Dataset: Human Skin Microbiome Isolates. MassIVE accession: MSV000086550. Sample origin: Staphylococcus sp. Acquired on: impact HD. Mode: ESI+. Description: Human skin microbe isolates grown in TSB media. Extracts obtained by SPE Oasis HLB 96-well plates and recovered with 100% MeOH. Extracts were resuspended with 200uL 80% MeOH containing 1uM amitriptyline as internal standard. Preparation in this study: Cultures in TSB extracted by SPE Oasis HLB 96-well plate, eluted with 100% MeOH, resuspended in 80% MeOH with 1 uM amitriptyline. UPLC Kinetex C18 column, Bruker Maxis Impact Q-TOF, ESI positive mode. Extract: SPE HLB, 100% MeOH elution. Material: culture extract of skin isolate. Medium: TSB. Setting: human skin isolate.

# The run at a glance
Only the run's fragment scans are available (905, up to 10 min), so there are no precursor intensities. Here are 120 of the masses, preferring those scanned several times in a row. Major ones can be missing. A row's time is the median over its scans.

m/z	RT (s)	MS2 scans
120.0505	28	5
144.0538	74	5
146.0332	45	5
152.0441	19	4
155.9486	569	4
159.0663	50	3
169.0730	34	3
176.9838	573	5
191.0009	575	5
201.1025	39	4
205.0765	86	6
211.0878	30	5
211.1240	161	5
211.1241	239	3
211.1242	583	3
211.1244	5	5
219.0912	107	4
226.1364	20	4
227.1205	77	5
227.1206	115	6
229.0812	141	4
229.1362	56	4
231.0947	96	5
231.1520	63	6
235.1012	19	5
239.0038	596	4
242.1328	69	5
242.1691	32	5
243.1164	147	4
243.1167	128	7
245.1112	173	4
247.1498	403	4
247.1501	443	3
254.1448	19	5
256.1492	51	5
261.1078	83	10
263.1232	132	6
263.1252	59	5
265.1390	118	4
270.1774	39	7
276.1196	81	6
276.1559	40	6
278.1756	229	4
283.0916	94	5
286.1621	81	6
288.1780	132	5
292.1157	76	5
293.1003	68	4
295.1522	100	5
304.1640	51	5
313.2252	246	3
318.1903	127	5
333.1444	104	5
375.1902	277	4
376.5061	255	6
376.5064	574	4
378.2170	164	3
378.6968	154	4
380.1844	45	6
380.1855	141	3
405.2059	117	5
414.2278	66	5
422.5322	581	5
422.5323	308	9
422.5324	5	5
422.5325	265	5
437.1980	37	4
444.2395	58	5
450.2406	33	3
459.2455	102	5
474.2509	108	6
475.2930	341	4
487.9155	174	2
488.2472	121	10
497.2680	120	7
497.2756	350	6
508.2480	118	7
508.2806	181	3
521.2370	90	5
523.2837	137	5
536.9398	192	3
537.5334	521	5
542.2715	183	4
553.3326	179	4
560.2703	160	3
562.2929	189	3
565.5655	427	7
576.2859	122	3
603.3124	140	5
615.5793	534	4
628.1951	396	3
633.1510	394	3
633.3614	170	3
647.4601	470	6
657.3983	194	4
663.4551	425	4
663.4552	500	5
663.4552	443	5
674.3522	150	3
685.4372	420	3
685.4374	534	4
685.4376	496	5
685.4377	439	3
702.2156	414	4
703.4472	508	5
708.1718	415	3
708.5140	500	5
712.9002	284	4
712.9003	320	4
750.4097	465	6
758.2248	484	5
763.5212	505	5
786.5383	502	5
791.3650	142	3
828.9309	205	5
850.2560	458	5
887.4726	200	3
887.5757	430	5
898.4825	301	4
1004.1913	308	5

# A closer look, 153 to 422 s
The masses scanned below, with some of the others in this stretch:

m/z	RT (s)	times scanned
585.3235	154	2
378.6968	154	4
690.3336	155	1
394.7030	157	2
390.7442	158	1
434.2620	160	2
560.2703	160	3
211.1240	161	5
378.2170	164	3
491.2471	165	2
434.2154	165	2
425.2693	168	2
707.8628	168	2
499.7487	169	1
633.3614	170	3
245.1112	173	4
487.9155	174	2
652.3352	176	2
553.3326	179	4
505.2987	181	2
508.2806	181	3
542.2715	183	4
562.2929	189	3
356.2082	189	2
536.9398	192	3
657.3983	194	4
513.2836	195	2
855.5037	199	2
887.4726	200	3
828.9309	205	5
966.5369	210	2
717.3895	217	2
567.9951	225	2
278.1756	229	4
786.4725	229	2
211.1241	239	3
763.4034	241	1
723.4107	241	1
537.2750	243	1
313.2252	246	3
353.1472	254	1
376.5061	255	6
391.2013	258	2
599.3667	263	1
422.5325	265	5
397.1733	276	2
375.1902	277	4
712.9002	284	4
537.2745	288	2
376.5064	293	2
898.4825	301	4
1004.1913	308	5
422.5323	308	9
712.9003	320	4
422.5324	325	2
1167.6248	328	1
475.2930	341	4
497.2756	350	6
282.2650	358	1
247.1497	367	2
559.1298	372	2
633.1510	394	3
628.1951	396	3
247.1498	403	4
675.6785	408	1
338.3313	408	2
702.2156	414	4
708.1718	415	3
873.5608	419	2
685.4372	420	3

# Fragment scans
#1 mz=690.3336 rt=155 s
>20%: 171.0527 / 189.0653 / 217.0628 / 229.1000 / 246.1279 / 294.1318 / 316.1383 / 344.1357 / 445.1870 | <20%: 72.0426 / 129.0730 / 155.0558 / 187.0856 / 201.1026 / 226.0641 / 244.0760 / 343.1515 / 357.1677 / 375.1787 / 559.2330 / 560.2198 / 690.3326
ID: No confident formula. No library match.

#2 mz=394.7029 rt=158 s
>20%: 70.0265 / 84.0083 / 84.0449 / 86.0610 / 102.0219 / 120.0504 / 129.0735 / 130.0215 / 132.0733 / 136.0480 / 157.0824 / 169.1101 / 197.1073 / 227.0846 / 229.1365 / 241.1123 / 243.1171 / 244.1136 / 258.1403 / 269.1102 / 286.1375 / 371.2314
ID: Fragments with one fitting formula: 84.0449 C4H6NO+, 84.0083 C3H2NO2+. Commonly read as 84.0449 (glutamate or glutamine fragment), though other structures fit. No confident formula. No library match.

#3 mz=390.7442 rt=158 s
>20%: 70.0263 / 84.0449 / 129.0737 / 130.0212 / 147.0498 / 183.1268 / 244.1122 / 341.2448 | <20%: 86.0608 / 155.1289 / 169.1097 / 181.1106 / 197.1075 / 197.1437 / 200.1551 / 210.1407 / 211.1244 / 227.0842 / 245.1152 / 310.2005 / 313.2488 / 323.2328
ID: Fragments with one fitting formula: 155.1289 C7H15N4+, 84.0449 C4H6NO+. Commonly read as 84.0449 (glutamate or glutamine fragment), though other structures fit. No confident formula. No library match.

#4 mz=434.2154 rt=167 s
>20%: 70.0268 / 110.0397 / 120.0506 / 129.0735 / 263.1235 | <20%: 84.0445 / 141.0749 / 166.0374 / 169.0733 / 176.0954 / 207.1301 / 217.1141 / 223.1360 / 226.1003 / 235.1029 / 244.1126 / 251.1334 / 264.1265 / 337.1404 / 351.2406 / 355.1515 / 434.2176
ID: Fragments with one fitting formula: 84.0445 C4H6NO+. No confident formula. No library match.

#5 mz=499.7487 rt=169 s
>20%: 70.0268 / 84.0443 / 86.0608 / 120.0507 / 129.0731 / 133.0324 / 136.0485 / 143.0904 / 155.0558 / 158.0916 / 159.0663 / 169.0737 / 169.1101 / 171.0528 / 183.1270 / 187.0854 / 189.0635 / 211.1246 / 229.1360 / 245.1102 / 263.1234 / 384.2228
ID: Fragments with one fitting formula: 159.0663 C8H7N4+, 84.0443 C4H6NO+. Commonly read as 84.0443 (glutamate or glutamine fragment), though other structures fit. No confident formula. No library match.

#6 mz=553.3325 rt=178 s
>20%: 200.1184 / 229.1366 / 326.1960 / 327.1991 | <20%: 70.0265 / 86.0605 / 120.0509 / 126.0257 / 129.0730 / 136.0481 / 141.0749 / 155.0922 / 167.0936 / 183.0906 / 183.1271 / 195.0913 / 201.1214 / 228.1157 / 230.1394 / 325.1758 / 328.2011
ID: Fragments with one fitting formula: 155.0922 C6H11N4O+, 86.0605 C4H8NO+. No confident formula. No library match.

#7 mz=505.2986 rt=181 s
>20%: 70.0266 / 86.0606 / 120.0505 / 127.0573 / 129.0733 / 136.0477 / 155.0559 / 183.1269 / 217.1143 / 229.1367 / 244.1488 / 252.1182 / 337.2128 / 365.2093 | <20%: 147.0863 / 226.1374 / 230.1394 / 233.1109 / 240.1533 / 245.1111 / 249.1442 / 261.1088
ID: No confident formula. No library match.

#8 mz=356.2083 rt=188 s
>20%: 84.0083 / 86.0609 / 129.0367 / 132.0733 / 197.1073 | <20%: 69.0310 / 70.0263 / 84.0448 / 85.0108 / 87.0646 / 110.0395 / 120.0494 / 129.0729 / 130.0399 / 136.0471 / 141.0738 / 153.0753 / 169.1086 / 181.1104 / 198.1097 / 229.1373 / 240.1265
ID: Fragments with one fitting formula: 169.1086 C7H13N4O+, 84.0083 C3H2NO2+. No confident formula. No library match.

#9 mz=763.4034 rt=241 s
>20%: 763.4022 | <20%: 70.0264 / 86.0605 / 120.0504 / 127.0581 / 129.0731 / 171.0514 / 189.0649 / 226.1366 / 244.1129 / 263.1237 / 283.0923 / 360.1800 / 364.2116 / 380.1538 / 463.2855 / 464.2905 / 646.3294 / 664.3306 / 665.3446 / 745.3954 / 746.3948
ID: Fragments with one fitting formula: 86.0605 C4H8NO+. No confident formula. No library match.

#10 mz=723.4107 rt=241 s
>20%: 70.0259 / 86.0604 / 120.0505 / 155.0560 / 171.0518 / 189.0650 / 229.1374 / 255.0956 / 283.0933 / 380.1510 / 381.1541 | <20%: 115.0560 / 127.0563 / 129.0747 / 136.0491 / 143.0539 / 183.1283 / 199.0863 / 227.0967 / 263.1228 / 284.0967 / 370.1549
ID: Fragments with one fitting formula: 86.0604 C4H8NO+. No confident formula. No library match.

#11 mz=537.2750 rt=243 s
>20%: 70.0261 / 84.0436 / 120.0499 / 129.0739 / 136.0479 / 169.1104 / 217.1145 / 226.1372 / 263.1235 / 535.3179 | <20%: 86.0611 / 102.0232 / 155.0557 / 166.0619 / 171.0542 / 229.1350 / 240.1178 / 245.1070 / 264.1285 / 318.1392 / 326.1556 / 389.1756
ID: No confident formula. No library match.

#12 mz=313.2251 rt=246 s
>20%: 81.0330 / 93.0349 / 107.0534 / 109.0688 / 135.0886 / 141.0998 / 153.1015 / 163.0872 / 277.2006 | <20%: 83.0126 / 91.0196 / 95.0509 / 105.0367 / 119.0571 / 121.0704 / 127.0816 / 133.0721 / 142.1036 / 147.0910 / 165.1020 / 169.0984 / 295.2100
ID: Fragments with one fitting formula: 165.1020 C9H13N2O+, 83.0126 C4H3O2+, 81.0330 C5H5O+. No confident formula. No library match.

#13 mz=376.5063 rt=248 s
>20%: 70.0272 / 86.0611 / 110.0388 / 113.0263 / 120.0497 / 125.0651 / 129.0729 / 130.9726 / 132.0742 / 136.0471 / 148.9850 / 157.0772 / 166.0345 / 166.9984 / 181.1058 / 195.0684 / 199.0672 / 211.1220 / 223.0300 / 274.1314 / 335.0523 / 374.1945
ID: Likely inorganic or metal-containing ion. A better scan would help confirm this.

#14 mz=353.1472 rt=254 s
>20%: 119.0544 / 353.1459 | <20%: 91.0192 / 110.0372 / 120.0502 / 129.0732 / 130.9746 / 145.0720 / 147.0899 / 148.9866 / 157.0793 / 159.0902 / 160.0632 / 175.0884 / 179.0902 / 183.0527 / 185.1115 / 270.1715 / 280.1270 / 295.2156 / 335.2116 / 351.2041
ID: Ion formula probably C18H22N2NaO4+. A better scan would help confirm this.

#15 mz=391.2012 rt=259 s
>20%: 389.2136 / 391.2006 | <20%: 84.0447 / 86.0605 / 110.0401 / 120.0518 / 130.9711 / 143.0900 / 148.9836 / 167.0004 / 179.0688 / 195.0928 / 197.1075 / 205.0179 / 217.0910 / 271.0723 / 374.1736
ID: Mass differences fit NH3 to 374.1736. Fragments with one fitting formula: 86.0605 C4H8NO+, 84.0447 C4H6NO+. No confident formula. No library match.

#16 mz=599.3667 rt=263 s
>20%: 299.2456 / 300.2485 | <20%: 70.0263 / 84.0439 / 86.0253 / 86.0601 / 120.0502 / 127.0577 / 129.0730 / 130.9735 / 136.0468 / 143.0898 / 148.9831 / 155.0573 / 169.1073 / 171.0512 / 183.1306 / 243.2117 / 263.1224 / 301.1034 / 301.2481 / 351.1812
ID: Fragments with one fitting formula: 86.0601 C4H8NO+, 84.0439 C4H6NO+. No confident formula. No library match.

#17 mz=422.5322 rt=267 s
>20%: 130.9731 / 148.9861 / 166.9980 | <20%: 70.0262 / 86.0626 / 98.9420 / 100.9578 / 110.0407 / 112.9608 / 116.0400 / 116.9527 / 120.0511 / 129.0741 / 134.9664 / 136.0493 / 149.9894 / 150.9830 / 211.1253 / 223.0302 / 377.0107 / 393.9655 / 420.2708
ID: Likely inorganic or metal-containing ion.

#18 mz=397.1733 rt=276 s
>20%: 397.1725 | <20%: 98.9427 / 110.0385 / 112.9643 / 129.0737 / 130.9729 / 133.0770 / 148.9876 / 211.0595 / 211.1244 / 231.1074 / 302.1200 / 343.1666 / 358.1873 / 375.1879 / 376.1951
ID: Ion formula probably C20H26N2NaO5+. A better scan would help confirm this.

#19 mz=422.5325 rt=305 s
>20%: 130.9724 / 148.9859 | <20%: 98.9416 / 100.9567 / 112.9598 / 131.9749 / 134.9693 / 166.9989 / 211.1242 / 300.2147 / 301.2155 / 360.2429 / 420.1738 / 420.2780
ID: Likely inorganic or metal-containing ion.

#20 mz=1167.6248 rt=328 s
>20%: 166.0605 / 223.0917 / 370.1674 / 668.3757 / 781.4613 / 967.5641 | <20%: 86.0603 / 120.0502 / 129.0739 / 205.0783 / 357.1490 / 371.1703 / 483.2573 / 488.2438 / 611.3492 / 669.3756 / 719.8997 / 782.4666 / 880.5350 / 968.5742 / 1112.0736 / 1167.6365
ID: Fragments with one fitting formula: 166.0605 C7H8N3O2+, 86.0603 C4H8NO+. No confident formula. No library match.

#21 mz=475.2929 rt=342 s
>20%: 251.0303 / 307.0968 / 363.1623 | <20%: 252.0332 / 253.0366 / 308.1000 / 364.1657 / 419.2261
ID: Ion formula probably C26H35N8O+. This ion alone may not settle the call. Some main peaks are unassigned, so the spectrum may be mixed.

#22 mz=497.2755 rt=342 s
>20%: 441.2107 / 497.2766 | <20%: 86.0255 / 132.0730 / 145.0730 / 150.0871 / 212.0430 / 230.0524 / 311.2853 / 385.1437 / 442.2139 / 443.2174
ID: Ion formula probably C26H34N8NaO+. A better scan would help confirm this.
Peaks:
497.2766: C26H34N8NaO+ (precursor)
441.2107: C22H26N8NaO+ loss of C4H8
145.0730: C7H10N2Na+

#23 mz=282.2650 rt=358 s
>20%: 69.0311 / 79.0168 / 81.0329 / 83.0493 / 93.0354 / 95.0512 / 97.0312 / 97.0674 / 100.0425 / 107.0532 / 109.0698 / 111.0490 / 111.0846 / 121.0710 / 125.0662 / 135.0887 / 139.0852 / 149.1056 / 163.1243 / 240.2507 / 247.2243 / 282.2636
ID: No confident formula. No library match.

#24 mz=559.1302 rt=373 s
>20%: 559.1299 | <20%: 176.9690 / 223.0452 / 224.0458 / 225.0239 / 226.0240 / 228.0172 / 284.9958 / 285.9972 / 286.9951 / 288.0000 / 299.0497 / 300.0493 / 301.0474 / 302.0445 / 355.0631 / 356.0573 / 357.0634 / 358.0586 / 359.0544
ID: Ion formula probably C26H25ClN6NaO3S+. A better scan would help confirm this.
Candidates for C26H25ClN6O3S [M+Na]+, with the chance of each:
N#CCCN(C1CCCC1)S(=O)(=O)c1ccc(Nc2ncc3c(n2)-c2ccc(Cl)cc2NC(=O)C3)cc1 0.08
[C-]#[N+]CCN(C1CCCC1)S(=O)(=O)c1ccc(Nc2ncc3c(n2)-c2ccc(Cl)cc2NC(=O)C3)cc1 0.03
none of these 0.89

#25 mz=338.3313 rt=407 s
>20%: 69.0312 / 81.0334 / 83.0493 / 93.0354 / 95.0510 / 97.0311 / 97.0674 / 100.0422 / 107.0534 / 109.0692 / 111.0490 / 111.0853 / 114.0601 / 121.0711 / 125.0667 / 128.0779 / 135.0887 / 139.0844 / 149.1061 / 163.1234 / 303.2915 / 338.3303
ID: Fragments with one fitting formula: 83.0493 C5H7O+, 81.0334 C5H5O+. No confident formula. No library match.

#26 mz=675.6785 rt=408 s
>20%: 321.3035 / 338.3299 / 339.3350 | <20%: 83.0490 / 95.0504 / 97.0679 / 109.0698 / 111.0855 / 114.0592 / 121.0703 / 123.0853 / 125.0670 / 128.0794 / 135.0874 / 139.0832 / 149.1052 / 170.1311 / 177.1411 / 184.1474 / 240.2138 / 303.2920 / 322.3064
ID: Fragments with one fitting formula: 83.0490 C5H7O+. No confident formula. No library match.

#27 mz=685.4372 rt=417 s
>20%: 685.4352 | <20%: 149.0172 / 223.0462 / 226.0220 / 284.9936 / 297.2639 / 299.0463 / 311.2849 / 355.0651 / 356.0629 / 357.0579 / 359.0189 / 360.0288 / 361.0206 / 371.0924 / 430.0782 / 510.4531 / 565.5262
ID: Ion formula C42H63NaO4P+; adduct and structure open. This ion alone may not settle the call.

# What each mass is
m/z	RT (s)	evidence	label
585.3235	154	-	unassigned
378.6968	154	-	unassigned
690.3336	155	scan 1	unassigned
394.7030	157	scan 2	unassigned
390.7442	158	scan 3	unassigned
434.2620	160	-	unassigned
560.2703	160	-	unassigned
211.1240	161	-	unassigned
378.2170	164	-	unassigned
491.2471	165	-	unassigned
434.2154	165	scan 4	unassigned
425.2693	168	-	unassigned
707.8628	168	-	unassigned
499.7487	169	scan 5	unassigned
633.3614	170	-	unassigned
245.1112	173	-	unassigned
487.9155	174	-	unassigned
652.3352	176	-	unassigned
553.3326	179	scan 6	unassigned
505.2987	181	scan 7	unassigned
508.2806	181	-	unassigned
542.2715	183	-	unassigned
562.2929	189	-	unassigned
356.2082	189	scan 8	unassigned
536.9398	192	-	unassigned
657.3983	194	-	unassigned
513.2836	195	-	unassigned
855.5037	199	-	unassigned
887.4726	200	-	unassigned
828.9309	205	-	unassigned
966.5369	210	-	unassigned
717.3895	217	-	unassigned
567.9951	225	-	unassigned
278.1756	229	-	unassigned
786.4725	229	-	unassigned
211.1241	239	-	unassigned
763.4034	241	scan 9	unassigned
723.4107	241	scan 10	unassigned
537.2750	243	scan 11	unassigned
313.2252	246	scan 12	unassigned
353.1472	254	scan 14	tentatively C18H22N2NaO4+
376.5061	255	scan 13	probably an inorganic or metal-containing ion
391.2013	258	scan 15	unassigned
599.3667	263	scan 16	unassigned
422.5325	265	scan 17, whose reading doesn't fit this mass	unassigned
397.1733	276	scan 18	tentatively C20H26N2NaO5+
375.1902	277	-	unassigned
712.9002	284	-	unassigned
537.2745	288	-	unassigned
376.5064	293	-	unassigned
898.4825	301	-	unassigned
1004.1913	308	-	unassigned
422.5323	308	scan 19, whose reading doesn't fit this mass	unassigned
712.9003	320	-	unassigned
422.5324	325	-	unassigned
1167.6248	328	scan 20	unassigned
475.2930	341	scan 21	tentatively C26H35N8O+ (the spectrum may be mixed)
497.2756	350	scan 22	tentatively C26H34N8NaO+
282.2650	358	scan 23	unassigned
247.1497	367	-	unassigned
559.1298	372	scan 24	tentatively C26H25ClN6NaO3S+
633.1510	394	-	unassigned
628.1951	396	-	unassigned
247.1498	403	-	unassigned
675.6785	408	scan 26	unassigned
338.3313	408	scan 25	unassigned
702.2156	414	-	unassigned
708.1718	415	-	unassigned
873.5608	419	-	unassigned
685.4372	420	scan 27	probably C42H63NaO4P+